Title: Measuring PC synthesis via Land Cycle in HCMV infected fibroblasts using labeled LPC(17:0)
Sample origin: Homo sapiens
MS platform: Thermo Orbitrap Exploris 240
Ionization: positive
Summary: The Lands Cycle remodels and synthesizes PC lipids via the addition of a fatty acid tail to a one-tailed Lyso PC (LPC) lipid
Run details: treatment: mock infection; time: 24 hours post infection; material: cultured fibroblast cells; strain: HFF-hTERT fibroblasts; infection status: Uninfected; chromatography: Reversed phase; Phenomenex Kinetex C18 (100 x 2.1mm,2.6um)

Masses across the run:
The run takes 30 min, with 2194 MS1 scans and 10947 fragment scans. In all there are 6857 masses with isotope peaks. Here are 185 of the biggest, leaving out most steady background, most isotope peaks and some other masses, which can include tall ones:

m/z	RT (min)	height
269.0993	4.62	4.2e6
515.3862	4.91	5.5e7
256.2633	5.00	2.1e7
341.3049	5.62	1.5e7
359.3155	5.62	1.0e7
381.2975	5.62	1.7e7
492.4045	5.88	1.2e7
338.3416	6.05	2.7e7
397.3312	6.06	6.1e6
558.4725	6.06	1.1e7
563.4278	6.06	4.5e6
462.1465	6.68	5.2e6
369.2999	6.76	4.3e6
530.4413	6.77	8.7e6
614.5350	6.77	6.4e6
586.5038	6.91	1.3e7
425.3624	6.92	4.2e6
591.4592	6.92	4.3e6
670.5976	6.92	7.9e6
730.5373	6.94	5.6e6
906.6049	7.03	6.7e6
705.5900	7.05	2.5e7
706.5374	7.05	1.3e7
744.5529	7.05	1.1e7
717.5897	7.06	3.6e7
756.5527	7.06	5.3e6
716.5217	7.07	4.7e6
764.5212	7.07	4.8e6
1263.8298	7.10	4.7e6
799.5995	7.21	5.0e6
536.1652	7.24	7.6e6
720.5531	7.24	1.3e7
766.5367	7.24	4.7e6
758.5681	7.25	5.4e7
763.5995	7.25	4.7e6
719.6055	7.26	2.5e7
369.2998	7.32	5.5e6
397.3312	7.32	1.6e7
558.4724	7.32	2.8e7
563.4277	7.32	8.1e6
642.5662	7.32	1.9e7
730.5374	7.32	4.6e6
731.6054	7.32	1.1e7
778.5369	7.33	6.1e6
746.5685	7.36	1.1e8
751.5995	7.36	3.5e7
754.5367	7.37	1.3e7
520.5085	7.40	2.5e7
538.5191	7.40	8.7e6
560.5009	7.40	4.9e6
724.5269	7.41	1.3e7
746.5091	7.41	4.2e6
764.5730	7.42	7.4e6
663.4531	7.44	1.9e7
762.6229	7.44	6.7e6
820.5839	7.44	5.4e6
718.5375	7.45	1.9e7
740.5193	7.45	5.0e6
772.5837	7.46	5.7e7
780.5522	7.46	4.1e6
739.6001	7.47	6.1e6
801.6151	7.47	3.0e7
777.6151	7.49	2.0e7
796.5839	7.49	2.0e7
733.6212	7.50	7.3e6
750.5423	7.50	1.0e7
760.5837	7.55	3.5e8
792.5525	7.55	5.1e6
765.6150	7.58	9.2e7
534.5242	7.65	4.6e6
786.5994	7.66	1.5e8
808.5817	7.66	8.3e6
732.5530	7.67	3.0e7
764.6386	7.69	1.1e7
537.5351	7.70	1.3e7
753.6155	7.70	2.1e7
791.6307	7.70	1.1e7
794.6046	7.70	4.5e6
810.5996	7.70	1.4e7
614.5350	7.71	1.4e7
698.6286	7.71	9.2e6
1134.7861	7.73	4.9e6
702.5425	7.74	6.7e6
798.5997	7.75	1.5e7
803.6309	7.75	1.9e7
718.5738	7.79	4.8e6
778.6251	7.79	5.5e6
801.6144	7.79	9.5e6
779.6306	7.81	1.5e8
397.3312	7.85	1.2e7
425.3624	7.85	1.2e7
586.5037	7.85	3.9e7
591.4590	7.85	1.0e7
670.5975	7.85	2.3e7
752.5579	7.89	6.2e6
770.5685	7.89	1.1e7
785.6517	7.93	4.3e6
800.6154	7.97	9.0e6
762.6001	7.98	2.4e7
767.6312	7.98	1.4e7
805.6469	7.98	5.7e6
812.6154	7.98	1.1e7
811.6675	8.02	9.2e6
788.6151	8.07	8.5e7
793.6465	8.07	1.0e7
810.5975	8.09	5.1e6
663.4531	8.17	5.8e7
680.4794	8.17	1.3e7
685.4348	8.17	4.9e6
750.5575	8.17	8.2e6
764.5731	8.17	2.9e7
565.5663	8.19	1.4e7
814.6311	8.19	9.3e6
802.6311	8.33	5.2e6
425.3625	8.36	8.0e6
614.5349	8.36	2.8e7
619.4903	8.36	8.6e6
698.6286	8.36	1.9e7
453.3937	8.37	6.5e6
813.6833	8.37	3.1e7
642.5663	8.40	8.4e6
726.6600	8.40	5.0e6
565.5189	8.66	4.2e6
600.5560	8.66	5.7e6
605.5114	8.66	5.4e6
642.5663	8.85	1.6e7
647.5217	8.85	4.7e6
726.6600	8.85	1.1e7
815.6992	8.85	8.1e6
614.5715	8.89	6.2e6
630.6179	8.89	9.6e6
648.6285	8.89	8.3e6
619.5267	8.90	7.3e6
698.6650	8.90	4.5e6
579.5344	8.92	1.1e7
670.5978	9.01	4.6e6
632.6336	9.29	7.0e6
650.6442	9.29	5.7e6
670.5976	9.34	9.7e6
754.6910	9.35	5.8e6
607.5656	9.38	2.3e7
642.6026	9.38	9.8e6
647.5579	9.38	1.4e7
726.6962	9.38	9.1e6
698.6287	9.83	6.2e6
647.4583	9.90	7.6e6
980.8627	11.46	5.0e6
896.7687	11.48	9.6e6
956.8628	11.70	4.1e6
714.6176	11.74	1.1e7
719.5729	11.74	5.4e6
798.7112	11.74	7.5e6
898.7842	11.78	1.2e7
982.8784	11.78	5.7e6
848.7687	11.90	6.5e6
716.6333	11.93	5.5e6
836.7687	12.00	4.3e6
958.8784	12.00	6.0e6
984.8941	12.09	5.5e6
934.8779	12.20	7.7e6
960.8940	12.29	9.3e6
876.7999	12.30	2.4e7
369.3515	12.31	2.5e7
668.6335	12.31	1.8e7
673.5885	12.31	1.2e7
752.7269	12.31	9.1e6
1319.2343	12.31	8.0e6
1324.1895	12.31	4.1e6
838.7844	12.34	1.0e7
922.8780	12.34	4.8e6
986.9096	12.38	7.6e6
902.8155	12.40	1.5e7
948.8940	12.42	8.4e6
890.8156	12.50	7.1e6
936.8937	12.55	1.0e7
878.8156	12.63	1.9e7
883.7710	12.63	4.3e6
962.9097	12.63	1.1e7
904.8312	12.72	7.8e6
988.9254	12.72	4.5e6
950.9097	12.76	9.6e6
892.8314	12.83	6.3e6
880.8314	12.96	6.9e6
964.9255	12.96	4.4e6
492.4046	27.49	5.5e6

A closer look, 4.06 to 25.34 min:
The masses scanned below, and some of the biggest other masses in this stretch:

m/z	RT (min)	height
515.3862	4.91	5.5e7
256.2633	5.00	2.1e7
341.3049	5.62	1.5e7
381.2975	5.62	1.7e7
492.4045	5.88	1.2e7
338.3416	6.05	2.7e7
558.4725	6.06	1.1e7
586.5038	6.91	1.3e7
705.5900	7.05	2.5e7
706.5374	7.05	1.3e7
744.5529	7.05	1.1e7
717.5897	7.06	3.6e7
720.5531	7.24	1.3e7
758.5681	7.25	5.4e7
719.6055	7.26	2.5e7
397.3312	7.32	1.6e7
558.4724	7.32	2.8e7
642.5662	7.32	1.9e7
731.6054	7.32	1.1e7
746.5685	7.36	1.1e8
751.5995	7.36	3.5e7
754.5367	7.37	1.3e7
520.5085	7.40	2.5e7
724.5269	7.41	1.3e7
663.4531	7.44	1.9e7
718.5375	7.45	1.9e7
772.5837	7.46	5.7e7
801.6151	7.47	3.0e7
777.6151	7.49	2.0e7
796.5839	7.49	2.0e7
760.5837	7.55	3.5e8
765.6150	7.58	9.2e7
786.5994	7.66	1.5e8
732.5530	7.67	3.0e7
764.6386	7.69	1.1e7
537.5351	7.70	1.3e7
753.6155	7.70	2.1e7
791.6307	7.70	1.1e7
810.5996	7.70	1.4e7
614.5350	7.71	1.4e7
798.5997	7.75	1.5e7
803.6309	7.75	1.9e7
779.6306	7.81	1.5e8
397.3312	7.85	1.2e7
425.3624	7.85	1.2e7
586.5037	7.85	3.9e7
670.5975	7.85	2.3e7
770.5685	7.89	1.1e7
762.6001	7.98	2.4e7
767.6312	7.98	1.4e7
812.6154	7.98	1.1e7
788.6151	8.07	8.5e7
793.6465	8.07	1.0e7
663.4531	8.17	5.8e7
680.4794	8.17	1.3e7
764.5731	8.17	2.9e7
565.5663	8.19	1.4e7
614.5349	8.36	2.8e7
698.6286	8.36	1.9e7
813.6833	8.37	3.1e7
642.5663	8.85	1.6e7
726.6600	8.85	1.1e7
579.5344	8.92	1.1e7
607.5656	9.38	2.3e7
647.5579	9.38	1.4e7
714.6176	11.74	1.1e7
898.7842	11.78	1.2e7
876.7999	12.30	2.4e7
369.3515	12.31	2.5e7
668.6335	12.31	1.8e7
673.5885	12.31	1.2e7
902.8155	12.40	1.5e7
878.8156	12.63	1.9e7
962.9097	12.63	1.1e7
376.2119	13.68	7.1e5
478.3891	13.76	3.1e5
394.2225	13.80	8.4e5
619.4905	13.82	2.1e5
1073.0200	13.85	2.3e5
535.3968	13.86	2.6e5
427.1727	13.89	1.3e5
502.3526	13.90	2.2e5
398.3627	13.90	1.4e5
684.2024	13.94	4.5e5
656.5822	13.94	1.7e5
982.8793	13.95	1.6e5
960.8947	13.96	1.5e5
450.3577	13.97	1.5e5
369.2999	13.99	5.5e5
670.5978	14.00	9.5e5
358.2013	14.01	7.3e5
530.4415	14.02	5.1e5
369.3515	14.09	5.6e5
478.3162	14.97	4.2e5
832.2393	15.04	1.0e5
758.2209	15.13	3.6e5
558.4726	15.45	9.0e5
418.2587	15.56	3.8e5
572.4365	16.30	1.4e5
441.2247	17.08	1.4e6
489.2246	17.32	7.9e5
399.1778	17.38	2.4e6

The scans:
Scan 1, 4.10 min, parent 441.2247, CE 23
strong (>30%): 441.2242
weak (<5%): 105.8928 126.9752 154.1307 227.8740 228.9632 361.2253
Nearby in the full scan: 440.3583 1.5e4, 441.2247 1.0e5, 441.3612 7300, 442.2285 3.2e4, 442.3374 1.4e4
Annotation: Best ion formula, uncertain: C24H34NaO6+. This ion alone may not settle the call.

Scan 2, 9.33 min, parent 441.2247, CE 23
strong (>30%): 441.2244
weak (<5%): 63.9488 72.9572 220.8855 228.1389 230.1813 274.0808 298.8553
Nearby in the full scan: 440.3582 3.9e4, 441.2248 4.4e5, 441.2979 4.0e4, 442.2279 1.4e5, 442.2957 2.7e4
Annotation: Best ion formula, uncertain: C24H34NaO6+. This ion alone may not settle the call.

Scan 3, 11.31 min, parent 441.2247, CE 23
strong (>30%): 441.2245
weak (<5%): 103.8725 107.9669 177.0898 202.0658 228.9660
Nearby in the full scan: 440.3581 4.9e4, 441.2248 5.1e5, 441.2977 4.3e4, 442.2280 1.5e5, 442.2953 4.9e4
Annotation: Best ion formula, uncertain: C24H34NaO6+. This ion alone may not settle the call.

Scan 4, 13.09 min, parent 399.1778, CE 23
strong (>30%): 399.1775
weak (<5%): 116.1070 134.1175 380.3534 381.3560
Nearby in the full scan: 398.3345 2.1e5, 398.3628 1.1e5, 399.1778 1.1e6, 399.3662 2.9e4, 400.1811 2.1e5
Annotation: Best ion formula, uncertain: C21H28NaO6+. This ion alone may not settle the call.

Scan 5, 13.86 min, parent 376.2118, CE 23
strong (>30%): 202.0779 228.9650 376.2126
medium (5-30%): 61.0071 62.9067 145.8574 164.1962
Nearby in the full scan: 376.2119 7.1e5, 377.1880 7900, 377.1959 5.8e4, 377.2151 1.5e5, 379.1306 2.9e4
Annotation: Best ion formula, uncertain: C21H30NO5+. This scan alone may not settle the call.

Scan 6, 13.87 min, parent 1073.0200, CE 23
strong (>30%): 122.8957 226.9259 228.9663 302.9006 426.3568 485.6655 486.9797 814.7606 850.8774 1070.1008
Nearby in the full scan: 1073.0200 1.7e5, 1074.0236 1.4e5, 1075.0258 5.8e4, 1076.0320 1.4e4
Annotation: Best ion formula, uncertain: C69H134NO6+. Some main peaks are unassigned, so the spectrum may be mixed.

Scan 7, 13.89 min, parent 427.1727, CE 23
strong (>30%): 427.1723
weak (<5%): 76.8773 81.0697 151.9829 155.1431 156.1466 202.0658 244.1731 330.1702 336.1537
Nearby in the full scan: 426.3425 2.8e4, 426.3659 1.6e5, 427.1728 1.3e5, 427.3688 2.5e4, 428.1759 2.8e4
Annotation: Best ion formula, uncertain: C22H28NaO7+. This ion alone may not settle the call.

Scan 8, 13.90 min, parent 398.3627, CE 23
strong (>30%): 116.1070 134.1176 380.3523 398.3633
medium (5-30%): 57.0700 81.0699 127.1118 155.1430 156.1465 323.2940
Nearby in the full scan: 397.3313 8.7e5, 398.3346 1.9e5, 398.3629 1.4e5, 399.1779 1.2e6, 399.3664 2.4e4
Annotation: Tentatively the lipid FA 18:1 amide of diisopropanolamine (C24H47NO3, [M+H]+). (p = 0.57) The spectrum may be mixed.
Annotated peaks: 57.0700: C4H9+; 81.0699: C6H9+; 116.1070: C6H14NO+; 127.1118: C8H15O+; 134.1176: C6H16NO2+; 155.1430: C10H19O+; 323.2940: C21H39O2+ (C3H9NO lost); 380.3523: C24H46NO2+ (H2O lost); 398.3633: C24H48NO3+ (precursor)

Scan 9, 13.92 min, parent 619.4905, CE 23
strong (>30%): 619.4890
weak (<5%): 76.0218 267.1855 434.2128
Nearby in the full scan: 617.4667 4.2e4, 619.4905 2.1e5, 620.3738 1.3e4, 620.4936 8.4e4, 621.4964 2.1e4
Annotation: Best ion formula, uncertain: C36H68NaO6+. This scan alone may not settle the call.

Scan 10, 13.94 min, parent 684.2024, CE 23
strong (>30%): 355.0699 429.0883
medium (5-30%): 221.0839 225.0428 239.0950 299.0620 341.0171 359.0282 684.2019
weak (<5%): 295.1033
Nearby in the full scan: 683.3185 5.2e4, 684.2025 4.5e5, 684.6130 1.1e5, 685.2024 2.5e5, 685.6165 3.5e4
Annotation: Reads as siloxane background ion. (p = 0.95)

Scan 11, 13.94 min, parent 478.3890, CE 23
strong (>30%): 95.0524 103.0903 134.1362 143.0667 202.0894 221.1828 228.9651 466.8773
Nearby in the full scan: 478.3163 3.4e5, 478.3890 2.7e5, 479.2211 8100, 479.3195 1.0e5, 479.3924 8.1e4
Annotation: Best ion formula, uncertain: C29H52NO4+. This scan alone may not settle the call. Some main peaks are unassigned, so the spectrum may be mixed. The spectrum may be mixed.

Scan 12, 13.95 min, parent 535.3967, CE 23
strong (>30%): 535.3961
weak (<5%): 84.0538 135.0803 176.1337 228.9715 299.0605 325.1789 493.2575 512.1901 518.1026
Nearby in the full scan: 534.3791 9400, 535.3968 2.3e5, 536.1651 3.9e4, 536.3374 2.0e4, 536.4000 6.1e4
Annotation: Best ion formula, uncertain: C30H56NaO6+. This ion alone may not settle the call.

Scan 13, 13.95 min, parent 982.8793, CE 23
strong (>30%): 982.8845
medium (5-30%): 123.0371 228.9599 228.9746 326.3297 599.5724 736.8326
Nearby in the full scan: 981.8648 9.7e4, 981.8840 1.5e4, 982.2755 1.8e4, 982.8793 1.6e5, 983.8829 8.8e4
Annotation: Best ion formula, uncertain: C63H116NO6+. This scan alone may not settle the call.

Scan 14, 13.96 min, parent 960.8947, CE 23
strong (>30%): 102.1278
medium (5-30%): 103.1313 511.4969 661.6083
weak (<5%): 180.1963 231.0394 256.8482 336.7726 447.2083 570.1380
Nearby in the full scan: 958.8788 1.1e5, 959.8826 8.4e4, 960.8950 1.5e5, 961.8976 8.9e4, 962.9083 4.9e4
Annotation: Composition C61H118NO6+; not identified further. (p = 0.94) Class: Glycerolipids. This scan alone may not settle the call.

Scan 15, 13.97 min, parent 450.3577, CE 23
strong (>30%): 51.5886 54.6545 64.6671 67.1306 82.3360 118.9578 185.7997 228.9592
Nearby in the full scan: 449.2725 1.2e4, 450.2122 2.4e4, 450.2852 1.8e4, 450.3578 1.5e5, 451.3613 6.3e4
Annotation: Best ion formula, uncertain: C27H48NO4+. Some main peaks are unassigned, so the spectrum may be mixed.

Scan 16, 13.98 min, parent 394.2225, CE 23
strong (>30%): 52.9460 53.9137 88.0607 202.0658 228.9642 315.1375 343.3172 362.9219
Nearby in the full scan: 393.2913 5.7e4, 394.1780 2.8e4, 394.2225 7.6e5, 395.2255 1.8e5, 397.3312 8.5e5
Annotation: Best ion formula, uncertain: C21H32NO6+. This scan alone may not settle the call.

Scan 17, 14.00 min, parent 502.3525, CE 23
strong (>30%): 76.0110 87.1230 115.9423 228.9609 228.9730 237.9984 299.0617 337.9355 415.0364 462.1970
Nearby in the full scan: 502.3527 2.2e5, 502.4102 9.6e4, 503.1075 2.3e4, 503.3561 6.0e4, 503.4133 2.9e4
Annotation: Reads as siloxane background ion. This scan alone may not settle the call. (p = 0.93)

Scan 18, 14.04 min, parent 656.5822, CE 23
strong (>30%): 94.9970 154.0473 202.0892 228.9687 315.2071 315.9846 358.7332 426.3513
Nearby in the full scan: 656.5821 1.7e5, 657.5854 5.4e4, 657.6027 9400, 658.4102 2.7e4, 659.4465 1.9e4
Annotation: Best ion formula, uncertain: C39H78NO6+. Some main peaks are unassigned, so the spectrum may be mixed.

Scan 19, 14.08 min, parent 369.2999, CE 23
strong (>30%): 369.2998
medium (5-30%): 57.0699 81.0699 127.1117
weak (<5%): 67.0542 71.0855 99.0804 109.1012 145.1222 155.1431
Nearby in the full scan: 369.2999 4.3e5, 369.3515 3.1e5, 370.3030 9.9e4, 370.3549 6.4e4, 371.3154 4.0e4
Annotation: Best ion formula, uncertain: C22H41O4+.
Annotated peaks: 57.0699: C4H9+; 67.0542: C5H7+; 71.0855: C5H11+; 81.0699: C6H9+; 99.0804: C6H11O+; 109.1012: C8H13+; 127.1117: C8H15O+; 145.1222: C8H17O2+; 155.1431: C10H19O+; 369.2998: C22H41O4+ (precursor)

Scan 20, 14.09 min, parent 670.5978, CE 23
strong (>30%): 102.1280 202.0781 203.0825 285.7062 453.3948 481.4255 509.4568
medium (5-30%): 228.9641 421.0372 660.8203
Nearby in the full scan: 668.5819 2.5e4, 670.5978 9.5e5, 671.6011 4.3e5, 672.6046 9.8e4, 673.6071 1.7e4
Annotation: Composition C40H80NO6+; not identified further. (p = 0.97). Class: Glycerolipids.
Annotated peaks: 453.3948: C28H53O4+; 481.4255: C30H57O4+; 509.4568: C32H61O4+

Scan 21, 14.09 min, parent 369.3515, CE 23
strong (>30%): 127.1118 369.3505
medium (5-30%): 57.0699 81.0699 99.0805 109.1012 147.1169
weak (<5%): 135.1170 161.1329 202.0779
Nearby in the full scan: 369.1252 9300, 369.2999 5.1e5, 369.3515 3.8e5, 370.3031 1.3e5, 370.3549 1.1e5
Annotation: Composition C27H45+; not identified further. This scan alone may not settle the call. The spectrum may be mixed.

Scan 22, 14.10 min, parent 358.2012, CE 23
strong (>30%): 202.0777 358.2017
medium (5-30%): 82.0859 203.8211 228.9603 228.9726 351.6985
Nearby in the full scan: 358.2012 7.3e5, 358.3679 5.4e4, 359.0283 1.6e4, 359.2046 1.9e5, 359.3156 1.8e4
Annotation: Best ion formula, uncertain: C21H28NO4+. This ion alone may not settle the call.

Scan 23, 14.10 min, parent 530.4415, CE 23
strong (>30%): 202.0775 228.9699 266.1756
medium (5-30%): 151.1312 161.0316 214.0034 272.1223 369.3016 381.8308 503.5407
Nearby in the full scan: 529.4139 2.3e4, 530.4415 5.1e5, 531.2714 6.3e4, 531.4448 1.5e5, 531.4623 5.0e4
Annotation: Composition C30H60NO6+; not identified further. This scan alone may not settle the call. Some main peaks are unassigned, so the spectrum may be mixed.

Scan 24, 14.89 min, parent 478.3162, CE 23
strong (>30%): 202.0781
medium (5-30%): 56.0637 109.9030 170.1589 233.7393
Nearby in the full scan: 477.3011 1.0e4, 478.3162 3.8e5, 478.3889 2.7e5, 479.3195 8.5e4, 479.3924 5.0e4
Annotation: Formula candidates: C27H44NO6+, score 0.13.

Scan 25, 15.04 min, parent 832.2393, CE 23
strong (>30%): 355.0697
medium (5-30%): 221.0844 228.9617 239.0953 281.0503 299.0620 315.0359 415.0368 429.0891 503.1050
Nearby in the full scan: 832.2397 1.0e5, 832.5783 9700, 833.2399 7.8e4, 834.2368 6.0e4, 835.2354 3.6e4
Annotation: Reads as siloxane background ion. (p = 0.95)

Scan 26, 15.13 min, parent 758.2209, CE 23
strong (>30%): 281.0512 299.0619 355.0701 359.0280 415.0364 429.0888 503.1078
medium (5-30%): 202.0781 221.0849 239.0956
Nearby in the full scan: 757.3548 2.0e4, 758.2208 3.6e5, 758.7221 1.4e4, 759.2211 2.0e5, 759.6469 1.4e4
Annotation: Unassigned.

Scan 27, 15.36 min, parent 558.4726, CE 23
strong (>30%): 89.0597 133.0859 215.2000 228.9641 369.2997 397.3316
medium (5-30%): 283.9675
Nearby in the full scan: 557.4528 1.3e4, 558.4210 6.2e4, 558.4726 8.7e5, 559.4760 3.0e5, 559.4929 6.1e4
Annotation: Ion C32H64NO6+, likely [M+NH4]+ of C32H60O6; structure open. (p = 0.98). Class: Glycerolipids.
Possible structures for C32H60O6 [M+NH4]+ (probability): 2,2-bis(octanoyloxymethyl)butyl decanoate, CCCCCCCCCC(=O)OCC(CC)(COC(=O)CCCCCCC)COC(=O)CCCCCCC (9%); other (91%)
Annotated peaks: 215.2000: C13H27O2+; 369.2997: C22H41O4+; 397.3316: C24H45O4+

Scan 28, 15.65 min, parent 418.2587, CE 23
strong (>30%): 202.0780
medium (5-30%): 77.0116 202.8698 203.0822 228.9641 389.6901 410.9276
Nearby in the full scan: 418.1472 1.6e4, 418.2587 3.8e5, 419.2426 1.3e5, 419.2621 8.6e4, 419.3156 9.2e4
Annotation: Best ion formula, uncertain: C24H36NO5+. This ion alone may not settle the call. (p = 0.57).
Annotated peaks: 202.0780: C16H10+•

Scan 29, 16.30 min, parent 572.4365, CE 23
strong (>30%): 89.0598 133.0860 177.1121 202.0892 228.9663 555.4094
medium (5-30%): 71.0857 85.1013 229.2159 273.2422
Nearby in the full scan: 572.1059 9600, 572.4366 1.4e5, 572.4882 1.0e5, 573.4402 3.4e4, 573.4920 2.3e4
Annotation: Composition C28H62NO10+; not identified further. (p = 0.99). Class: Organooxygen compounds.
Annotated peaks: 71.0857: C5H11+; 85.1013: C6H13+; 89.0598: C4H9O2+; 133.0860: C6H13O3+; 177.1121: C8H17O4+; 229.2159: C14H29O2+; 273.2422: C16H33O3+; 555.4094: C28H59O10+ (NH3 lost)

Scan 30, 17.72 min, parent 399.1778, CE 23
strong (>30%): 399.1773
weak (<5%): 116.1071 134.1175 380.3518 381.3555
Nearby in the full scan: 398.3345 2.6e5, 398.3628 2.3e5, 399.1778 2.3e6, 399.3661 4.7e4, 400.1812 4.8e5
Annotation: Best ion formula, uncertain: C21H28NaO6+. This ion alone may not settle the call.

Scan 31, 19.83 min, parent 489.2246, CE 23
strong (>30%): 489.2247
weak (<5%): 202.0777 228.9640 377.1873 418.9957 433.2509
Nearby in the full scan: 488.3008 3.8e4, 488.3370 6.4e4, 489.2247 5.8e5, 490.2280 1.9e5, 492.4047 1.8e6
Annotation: Not annotated.

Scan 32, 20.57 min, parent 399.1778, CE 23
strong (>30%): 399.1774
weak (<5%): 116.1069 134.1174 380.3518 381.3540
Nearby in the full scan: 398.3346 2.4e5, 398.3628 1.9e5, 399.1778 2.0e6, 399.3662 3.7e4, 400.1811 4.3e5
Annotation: Best ion formula, uncertain: C21H28NaO6+. This ion alone may not settle the call.

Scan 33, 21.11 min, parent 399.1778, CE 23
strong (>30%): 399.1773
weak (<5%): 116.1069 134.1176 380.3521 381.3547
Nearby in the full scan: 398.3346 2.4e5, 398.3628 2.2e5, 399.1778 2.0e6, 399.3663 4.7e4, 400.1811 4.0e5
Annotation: Best ion formula, uncertain: C21H28NaO6+. This ion alone may not settle the call.

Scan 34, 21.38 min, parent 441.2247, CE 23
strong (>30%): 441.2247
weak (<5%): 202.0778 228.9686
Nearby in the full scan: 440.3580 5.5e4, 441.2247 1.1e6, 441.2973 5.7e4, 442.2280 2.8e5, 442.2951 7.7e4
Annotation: Best ion formula, uncertain: C24H34NaO6+. This ion alone may not settle the call. (p = 0.75).
Annotated peaks: 202.0778: C16H10+•; 441.2247: C24H34NaO6+ (precursor)

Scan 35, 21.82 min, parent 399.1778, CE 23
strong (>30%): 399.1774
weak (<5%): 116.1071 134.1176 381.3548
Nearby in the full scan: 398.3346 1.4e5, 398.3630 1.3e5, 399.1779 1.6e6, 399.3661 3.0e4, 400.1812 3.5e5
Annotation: Best ion formula, uncertain: C21H28NaO6+. This ion alone may not settle the call.

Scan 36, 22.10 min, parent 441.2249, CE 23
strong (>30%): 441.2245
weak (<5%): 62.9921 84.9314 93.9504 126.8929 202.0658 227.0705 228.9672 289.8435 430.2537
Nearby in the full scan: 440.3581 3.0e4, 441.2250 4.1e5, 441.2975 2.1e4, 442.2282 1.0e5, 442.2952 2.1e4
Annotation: Best ion formula, uncertain: C24H34NaO6+. This scan alone may not settle the call.

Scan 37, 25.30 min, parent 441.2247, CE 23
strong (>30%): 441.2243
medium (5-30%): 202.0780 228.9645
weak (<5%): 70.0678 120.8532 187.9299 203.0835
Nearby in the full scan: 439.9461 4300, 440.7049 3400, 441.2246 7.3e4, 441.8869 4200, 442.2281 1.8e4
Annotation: Composition C24H34NaO6+; not identified further. This scan alone may not settle the call.

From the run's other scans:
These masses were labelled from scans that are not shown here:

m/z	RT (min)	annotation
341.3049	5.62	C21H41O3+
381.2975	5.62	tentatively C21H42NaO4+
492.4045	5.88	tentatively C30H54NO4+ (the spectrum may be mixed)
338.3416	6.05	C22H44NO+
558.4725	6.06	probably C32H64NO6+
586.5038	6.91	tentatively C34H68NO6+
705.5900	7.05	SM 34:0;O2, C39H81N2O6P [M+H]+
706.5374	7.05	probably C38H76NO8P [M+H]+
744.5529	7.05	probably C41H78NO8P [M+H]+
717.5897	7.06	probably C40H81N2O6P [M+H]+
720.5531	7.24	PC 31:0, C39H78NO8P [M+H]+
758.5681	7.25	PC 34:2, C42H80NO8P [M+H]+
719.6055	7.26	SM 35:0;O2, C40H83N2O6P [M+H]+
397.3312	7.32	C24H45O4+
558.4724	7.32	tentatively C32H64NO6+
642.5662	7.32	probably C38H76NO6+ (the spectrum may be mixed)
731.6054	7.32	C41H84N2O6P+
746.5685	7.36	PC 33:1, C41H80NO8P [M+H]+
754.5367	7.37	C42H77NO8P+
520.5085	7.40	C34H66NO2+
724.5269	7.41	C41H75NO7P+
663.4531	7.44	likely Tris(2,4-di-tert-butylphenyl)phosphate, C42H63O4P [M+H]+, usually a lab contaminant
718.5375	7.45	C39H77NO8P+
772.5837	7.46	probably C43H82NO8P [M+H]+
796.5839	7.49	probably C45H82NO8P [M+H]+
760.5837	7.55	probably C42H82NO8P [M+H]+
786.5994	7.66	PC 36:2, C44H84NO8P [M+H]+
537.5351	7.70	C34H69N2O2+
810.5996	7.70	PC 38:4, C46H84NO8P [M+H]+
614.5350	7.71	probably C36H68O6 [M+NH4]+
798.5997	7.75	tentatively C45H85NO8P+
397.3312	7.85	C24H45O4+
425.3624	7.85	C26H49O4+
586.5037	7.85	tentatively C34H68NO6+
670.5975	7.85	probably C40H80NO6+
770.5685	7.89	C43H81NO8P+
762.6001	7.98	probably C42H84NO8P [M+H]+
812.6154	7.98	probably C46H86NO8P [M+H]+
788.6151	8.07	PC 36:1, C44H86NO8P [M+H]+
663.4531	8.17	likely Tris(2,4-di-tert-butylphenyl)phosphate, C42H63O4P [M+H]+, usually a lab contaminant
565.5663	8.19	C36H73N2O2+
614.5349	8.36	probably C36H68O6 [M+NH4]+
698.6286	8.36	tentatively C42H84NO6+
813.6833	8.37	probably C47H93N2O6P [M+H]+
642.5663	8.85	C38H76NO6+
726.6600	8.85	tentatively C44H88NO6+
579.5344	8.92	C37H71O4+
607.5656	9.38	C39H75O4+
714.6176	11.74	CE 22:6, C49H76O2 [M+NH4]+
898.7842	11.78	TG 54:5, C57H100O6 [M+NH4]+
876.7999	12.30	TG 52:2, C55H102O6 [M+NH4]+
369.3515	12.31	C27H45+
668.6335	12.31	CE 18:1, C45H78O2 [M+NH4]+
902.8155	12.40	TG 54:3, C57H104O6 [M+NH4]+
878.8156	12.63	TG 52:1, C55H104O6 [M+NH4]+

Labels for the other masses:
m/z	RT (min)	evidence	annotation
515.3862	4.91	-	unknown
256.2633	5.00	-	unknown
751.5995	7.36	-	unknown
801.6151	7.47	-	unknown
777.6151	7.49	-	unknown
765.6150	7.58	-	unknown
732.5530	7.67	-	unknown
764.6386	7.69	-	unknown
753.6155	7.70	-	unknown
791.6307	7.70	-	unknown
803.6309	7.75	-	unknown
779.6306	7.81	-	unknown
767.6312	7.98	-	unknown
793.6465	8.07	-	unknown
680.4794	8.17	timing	probably [M+NH4]+ of the molecule that gives 663.4531 (likely Tris(2,4-di-tert-butylphenyl)phosphate), usually a lab contaminant
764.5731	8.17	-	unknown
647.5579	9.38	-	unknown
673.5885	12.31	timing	probably [M+Na]+ of the molecule that gives 668.6335 (CE 18:1)
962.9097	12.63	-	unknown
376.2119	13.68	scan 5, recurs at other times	tentatively C21H30NO5+ (perhaps background, or a peak's tail)
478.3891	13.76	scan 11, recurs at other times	tentatively C29H52NO4+ (the spectrum may be mixed) (perhaps background, or a peak's tail)
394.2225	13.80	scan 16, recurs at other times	tentatively C21H32NO6+ (perhaps background, or a peak's tail)
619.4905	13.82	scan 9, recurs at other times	tentatively C36H68NaO6+ (perhaps background, or a peak's tail)
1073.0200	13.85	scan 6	tentatively C69H134NO6+ (the spectrum may be mixed)
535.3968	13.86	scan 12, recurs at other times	tentatively C30H56NaO6+ (perhaps background, or a peak's tail)
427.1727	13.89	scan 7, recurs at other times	tentatively C22H28NaO7+ (perhaps background, or a peak's tail)
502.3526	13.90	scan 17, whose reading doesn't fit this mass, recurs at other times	unknown (perhaps background, or a peak's tail)
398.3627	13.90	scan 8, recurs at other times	tentatively FA 18:1 amide of diisopropanolamine, C24H47NO3 [M+H]+ (the spectrum may be mixed), usually a lab contaminant (perhaps background, or a peak's tail)
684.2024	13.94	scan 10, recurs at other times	probably a siloxane background ion (perhaps background, or a peak's tail)
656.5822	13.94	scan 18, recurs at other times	tentatively C39H78NO6+ (the spectrum may be mixed) (perhaps background, or a peak's tail)
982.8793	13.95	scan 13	tentatively C63H116NO6+
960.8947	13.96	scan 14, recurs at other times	probably C61H118NO6+ (perhaps background, or a peak's tail)
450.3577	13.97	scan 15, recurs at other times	tentatively C27H48NO4+ (the spectrum may be mixed) (perhaps background, or a peak's tail)
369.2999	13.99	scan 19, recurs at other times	tentatively C22H41O4+ (perhaps background, or a peak's tail)
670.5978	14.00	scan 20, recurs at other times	C40H80NO6+ (perhaps background, or a peak's tail)
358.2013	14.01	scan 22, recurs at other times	tentatively C21H28NO4+ (perhaps background, or a peak's tail)
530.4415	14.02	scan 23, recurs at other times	probably C30H60NO6+ (the spectrum may be mixed) (perhaps background, or a peak's tail)
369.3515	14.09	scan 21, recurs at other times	probably C27H45+ (the spectrum may be mixed) (perhaps background, or a peak's tail)
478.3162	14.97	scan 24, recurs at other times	unknown (perhaps background, or a peak's tail)
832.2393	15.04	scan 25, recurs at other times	probably a siloxane background ion (perhaps background, or a peak's tail)
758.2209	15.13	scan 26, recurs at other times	unknown (perhaps background, or a peak's tail)
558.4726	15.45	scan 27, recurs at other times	probably C32H60O6 [M+NH4]+ (perhaps background, or a peak's tail)
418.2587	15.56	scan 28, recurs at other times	tentatively C24H36NO5+ (perhaps background, or a peak's tail)
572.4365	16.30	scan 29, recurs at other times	C28H62NO10+ (perhaps background, or a peak's tail)
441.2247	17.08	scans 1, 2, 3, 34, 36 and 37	tentatively C24H34NaO6+
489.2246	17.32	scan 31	unknown
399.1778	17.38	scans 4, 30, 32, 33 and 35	tentatively C21H28NaO6+

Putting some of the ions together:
- At 8.17 min, 2 masses probably come from one molecule, likely Tris(2,4-di-tert-butylphenyl)phosphate (C42H63O4P), usually a lab contaminant: 663.4531 [M+H]+ and 680.4794 [M+NH4]+.
- At 12.31 min, 2 masses probably come from one molecule, CE 18:1 (C45H78O2): 668.6335 [M+NH4]+ and 673.5885 [M+Na]+.